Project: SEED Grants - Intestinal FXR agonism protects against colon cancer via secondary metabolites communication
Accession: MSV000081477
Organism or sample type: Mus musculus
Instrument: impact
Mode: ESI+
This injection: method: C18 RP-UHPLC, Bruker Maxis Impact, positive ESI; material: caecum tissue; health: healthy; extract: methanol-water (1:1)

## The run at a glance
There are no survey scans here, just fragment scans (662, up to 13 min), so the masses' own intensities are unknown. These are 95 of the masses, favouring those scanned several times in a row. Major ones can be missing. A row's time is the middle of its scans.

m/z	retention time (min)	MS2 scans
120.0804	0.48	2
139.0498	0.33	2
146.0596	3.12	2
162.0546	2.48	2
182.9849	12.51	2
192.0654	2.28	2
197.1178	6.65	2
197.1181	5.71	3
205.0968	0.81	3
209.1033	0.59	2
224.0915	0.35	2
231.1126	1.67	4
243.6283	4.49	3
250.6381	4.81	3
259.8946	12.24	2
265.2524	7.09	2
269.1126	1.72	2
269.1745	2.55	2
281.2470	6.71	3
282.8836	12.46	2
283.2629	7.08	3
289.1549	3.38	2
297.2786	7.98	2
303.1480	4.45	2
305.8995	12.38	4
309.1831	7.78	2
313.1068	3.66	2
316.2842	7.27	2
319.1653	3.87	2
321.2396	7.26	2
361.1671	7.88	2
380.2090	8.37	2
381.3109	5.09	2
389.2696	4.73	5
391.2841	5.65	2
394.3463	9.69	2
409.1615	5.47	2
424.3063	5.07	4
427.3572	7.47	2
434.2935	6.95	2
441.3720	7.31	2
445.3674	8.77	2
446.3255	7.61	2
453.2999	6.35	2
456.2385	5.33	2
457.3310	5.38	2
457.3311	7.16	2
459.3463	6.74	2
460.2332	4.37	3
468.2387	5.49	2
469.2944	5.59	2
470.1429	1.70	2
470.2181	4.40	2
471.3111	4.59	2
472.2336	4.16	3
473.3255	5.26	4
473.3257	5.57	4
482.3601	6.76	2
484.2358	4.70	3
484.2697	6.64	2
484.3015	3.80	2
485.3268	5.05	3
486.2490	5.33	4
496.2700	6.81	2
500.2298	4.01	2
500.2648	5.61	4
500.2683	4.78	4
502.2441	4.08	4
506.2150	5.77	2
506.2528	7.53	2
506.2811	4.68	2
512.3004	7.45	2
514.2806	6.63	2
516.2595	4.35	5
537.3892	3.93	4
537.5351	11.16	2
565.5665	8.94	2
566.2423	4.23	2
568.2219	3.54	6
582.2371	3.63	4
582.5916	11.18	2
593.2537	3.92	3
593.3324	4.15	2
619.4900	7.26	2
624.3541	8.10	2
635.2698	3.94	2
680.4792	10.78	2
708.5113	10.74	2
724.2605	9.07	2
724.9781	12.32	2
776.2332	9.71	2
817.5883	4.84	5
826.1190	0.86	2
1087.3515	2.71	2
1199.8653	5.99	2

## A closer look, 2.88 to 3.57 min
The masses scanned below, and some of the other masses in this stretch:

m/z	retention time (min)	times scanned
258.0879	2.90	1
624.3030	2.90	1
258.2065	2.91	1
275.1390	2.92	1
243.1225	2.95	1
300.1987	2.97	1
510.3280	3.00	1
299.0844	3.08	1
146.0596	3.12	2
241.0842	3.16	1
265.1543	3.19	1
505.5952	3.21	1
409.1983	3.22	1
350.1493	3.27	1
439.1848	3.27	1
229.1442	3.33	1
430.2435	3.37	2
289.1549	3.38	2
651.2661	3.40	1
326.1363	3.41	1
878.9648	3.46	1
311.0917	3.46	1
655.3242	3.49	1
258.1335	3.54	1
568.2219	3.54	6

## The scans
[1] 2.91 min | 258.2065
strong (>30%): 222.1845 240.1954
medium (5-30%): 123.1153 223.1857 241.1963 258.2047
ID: Ion C14H28NO3+, likely [M+H]+ of C14H27NO3; structure open. Confidence 0.89.
Peaks: 222.1845 C14H24NO+ loss of 2 H2O; 240.1954 C14H26NO2+ loss of H2O; 258.2047 C14H28NO3+ precursor
Candidates for C14H27NO3 [M+H]+, with the chance of each: CC1NC(CCCCCCCC(=O)O)CCC1O, p=0.12; something else, p=0.88

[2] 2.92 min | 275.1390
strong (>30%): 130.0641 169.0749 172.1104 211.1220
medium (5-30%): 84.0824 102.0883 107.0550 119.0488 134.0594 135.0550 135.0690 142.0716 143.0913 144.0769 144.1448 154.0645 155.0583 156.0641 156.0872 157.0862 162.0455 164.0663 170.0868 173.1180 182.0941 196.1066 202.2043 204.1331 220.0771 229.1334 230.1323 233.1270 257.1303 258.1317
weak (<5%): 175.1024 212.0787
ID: Ion C15H19N2O3+, likely [M+H]+ of C15H18N2O3; structure open.

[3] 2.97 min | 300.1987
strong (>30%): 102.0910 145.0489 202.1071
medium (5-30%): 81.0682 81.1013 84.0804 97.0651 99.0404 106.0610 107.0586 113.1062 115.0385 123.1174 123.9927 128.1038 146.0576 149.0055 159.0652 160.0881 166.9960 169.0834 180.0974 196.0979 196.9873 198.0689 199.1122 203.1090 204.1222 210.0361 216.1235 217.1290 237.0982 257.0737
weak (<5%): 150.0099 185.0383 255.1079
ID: Fragments with one fitting formula: 113.1062 C6H13N2+, 97.0651 C6H9O+, 84.0804 C5H10N+.

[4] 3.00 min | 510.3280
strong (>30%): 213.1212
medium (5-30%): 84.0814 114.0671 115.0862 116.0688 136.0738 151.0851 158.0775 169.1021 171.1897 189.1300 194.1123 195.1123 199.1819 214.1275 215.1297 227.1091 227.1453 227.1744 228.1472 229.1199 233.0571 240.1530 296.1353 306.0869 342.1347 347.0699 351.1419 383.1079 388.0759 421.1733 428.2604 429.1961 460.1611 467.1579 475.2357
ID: Tentative composition C25H44N5O6+. Confidence 0.52.
Peaks: 84.0814 C5H10N+; 115.0862 C5H11N2O+; 151.0851 C6H9N5+•; 194.1123 C6H16N3O4+; 195.1123 C10H15N2O2+; 213.1212 C8H15N5O2+•; 215.1297 C14H17NO+•; 227.1744 C12H23N2O2+; 296.1353 C12H18N5O4+; 428.2604 C20H36N4O6+•
Candidates for C25H43N5O6 [M+H]+, with the chance of each: CC(C)CC(N)C(=O)NC(C)C(=O)NC(CC(C)C)C(=O)N1CCCC1C(=O)N1CCCC1C(=O)O, p=0.07; CC(C)CC(N)C(=O)NC(CC(C)C)C(=O)NC(C)C(=O)N1CCCC1C(=O)N1CCCC1C(=O)O (in silico), p=0.04; CC(C)C(N)C(=O)NC(C(=O)NC(C(=O)N1CCCC1C(=O)N1CCCC1C(=O)O)C(C)C)C(C)C, p=0.04; something else, p=0.85

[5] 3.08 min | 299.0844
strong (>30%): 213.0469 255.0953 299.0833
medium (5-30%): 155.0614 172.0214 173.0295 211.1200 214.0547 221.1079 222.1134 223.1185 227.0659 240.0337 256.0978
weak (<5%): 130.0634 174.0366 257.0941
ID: Tentative composition C16H15N2O2S+. Confidence 0.72.
Peaks: 172.0214 C10H6NS+ loss of C6H9NO2; 174.0366 C10H8NS+ loss of C6H7NO2; 213.0469 C12H9N2S+ loss of C4H6O2; 214.0547 C12H10N2S+•; 221.1079 C15H13N2+ loss of CH2O2S; 240.0337 C13H8N2OS+•; 255.0953 C15H15N2S+ loss of CO2; 299.0833 C16H15N2O2S+ precursor

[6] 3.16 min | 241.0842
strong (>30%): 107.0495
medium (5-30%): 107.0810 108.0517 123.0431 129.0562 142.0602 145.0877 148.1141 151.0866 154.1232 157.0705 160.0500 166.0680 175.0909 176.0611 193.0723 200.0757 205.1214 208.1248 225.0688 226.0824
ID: Tentative composition C15H13O3+. A better scan would help confirm this. Confidence 0.74.
Peaks: 107.0495 C7H7O+ loss of C8H6O2; 123.0431 C7H7O2+ loss of C8H6O

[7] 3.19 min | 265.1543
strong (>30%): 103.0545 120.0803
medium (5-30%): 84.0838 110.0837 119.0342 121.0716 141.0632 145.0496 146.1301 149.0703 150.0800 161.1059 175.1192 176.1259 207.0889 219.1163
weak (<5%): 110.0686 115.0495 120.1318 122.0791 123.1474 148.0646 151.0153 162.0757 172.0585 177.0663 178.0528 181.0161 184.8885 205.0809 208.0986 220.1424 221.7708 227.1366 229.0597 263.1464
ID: Ion C14H21N2O3+, likely [M+H]+ of C14H20N2O3; structure open. Confidence 0.81. Class: Carboxylic acids and derivatives.
Peaks: 103.0545 C8H7+ loss of C6H14N2O3; 115.0495 C4H7N2O2+ loss of C10H14O; 120.0803 C8H10N+ loss of C6H11NO3; 149.0703 C8H9N2O+ loss of C6H12O2; 177.0663 C9H9N2O2+ loss of C5H12O

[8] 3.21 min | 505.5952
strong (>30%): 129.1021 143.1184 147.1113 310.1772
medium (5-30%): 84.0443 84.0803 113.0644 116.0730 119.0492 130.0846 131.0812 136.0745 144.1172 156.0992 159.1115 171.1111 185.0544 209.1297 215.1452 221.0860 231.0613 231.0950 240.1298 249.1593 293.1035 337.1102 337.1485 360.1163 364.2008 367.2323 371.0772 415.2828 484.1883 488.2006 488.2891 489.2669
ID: Fragments with one fitting formula: 131.0812 C5H11N2O2+, 129.1021 C6H13N2O+, 84.0803 C5H10N+, 84.0443 C4H6NO+.

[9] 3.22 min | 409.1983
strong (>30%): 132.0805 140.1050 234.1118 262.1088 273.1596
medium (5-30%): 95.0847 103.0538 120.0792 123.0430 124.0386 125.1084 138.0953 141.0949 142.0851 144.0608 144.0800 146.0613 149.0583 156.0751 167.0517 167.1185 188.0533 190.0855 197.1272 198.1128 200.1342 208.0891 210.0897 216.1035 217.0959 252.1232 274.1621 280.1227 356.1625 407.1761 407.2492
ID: Fragments with one fitting formula: 144.0800 C10H10N+, 132.0805 C9H10N+, 103.0538 C8H7+, 95.0847 C7H11+.

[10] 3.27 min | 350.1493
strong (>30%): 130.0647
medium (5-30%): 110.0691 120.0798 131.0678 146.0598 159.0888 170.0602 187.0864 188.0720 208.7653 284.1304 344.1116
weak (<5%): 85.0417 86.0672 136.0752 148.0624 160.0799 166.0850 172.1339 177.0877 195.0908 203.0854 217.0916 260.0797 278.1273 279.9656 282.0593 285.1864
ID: Ion C20H20N3O3+, likely [M+H]+ of C20H19N3O3; structure open. Confidence 0.80.
Peaks: 120.0798 C8H10N+; 130.0647 C9H8N+; 136.0752 C8H10NO+; 146.0598 C9H8NO+; 166.0850 C9H12NO2+ loss of C11H8N2O; 170.0602 C11H8NO+ loss of C9H12N2O2; 187.0864 C11H11N2O+ loss of C9H9NO2; 195.0908 C13H11N2+ loss of C7H9NO3; 203.0854 C16H11+ loss of C4H9N3O3; 278.1273 C17H16N3O+ loss of C3H4O2

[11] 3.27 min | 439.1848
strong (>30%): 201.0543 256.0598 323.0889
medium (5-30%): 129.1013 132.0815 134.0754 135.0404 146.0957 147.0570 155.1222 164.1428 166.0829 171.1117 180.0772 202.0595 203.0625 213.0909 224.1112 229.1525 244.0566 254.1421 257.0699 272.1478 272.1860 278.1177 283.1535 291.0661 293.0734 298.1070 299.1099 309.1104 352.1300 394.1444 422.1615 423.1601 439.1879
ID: Tentative composition C24H27N2O6+. A better scan would help confirm this. Confidence 0.72.
Peaks: 129.1013 C6H13N2O+; 135.0404 C3H7N2O4+; 146.0957 C10H12N+; 164.1428 C11H18N+; 171.1117 C8H15N2O2+; 201.0543 C12H9O3+; 213.0909 C14H13O2+; 224.1112 C8H18NO6+; 256.0598 C14H10NO4+ loss of C10H17NO2; 278.1177 C18H16NO2+ loss of C6H11NO4; 298.1070 C17H16NO4+ loss of C7H11NO2; 309.1104 C19H17O4+ loss of C5H10N2O2; 323.0889 C19H15O5+ loss of C5H12N2O; 439.1879 C24H27N2O6+ precursor

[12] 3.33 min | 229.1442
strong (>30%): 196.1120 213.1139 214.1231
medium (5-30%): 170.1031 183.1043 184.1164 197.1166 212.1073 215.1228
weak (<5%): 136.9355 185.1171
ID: Losses from the precursor: CH4O to 197.1166.

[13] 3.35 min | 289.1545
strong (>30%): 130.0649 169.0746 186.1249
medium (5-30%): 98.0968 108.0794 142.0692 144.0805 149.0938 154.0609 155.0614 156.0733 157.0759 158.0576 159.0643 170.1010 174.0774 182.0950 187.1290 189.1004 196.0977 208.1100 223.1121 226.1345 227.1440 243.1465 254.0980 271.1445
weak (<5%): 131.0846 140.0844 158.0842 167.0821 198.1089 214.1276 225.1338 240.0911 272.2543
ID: Ion C16H21N2O3+, likely [M+H]+ of C16H20N2O3; structure open. A better scan would help confirm this. Confidence 0.85.
Peaks: 98.0968 C6H12N+ loss of C10H9NO3; 130.0649 C9H8N+ loss of C7H13NO3; 131.0846 C10H11+ loss of C6H10N2O3; 144.0805 C10H10N+ loss of C6H11NO3; 157.0759 C10H9N2+ loss of C6H12O3; 182.0950 C13H12N+ loss of C3H9NO3; 271.1445 C16H19N2O2+ loss of H2O
Candidates for C16H20N2O3 [M+H]+, with the chance of each: 2-[(2-indol-1-ylacetyl)amino]-4-methylpentanoic acid, CC(C)CC(NC(=O)Cn1ccc2ccccc21)C(=O)O, p=0.13; Indole-3-acetyl-L-leucine, CC(C)CC(NC(=O)Cc1c[nH]c2ccccc12)C(=O)O, p=0.04; 2-(3-indol-1-ylpropanoylamino)-3-methylbutanoic acid, CC(C)C(NC(=O)CCn1ccc2ccccc21)C(=O)O, p=0.03; N-(2-methylbutanoyl)-tryptophan, CCC(C)C(=O)NC(Cc1c[nH]c2ccccc12)C(=O)O, p=0.03; something else, p=0.77

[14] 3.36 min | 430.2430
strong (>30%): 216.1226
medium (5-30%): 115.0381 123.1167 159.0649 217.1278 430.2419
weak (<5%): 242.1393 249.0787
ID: [M+H]+ of C21H35NO8, probably COC(=O)CCC(=O)OCCN1C(C)(C)CC(OC(=O)CCC(=O)OC)CC1(C)C. Confidence 0.76.
Peaks: 115.0381 C5H7O3+ from *C(=O)CCC(=O)OC; 123.1167 C9H15+; 159.0649 C7H11O4+ from *CCOC(=O)CCC(=O)OC; 216.1226 C10H18NO4+; 242.1393 C12H20NO4+ loss of C9H16O4; 430.2419 C21H36NO8+ precursor
Candidates for C21H35NO8 [M+H]+, with the chance of each: COC(=O)CCC(=O)OCCN1C(C)(C)CC(OC(=O)CCC(=O)OC)CC1(C)C, p=0.76; something else, p=0.24

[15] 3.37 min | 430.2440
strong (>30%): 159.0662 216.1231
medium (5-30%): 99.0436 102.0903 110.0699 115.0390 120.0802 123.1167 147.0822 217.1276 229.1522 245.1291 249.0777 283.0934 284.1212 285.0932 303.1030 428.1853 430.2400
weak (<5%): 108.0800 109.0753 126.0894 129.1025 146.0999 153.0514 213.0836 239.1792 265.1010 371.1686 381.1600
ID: Tentative composition C21H36NO8+. A better scan would help confirm this. Confidence 0.76.
Peaks: 99.0436 C5H7O2+; 102.0903 C5H12NO+; 108.0800 C7H10N+; 115.0390 C5H7O3+; 120.0802 C8H10N+; 123.1167 C9H15+; 216.1231 C10H18NO4+; 239.1792 C18H23+; 371.1686 C18H27O8+ loss of C3H9N; 430.2400 C21H36NO8+ precursor

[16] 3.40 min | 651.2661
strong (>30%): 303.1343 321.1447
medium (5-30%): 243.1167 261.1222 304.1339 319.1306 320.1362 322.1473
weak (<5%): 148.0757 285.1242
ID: Tentative composition C33H39N4O10+. Confidence 0.64.
Peaks: 148.0757 C9H10NO+; 261.1222 C14H17N2O3+; 303.1343 C16H19N2O4+; 321.1447 C16H21N2O5+

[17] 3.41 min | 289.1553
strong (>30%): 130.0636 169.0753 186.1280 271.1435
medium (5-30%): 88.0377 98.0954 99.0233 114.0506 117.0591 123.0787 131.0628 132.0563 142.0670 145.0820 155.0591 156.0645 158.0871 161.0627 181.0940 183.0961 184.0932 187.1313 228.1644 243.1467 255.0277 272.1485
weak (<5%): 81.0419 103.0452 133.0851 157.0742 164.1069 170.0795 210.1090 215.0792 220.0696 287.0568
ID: Tentative composition C16H21N2O3+.

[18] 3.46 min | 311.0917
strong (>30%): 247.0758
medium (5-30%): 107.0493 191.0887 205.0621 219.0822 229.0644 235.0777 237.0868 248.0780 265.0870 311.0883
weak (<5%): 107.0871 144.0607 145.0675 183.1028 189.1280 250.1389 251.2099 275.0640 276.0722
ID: Composition C18H15O5+; not identified further. Confidence 0.93.
Peaks: 107.0493 C7H7O+; 229.0644 C17H9O+; 247.0758 C17H11O2+ loss of CH2O2 + H2O; 311.0883 C18H15O5+ precursor

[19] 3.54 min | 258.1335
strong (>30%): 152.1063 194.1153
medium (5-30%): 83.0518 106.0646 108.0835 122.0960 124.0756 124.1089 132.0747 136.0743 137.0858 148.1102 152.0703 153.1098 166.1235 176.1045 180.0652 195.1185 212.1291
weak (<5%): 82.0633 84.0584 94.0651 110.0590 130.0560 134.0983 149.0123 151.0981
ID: Ion C12H20NO5+, likely [M+H]+ of C12H19NO5; structure open. Confidence 0.84.
Peaks: 94.0651 C6H8N+ loss of C6H12O5; 106.0646 C7H8N+ loss of C5H12O5; 110.0590 C6H8NO+ loss of C6H12O4; 122.0960 C8H12N+ loss of C4H8O5; 124.0756 C7H10NO+ loss of C5H10O4; 152.0703 C8H10NO2+ loss of C4H10O3; 152.1063 C9H14NO+ loss of C3H6O4; 180.0652 C9H10NO3+

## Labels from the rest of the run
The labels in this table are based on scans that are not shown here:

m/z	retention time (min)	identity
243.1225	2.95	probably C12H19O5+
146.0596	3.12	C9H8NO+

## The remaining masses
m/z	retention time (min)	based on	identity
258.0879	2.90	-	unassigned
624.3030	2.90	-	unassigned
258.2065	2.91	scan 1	probably C14H27NO3 [M+H]+
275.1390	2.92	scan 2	probably C15H18N2O3 [M+H]+
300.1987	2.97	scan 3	unassigned
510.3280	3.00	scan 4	tentatively C25H44N5O6+
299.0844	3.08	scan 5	tentatively C16H15N2O2S+
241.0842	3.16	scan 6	tentatively C15H13O3+
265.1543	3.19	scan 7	probably C14H20N2O3 [M+H]+
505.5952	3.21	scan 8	unassigned
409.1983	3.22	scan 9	unassigned
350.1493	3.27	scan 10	probably C20H19N3O3 [M+H]+
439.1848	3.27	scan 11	tentatively C24H27N2O6+
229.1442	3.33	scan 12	unassigned
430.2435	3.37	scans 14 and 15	likely COC(=O)CCC(=O)OCCN1C(C)(C)CC(OC(=O)CCC(=O)OC)CC1(C)C, C21H35NO8 [M+H]+, usually a lab contaminant
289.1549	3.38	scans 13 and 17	probably C16H20N2O3 [M+H]+
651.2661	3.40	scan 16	tentatively C33H39N4O10+
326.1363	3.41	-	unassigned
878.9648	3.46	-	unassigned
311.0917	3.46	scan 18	C18H15O5+
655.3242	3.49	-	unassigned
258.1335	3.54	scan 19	probably C12H19NO5 [M+H]+
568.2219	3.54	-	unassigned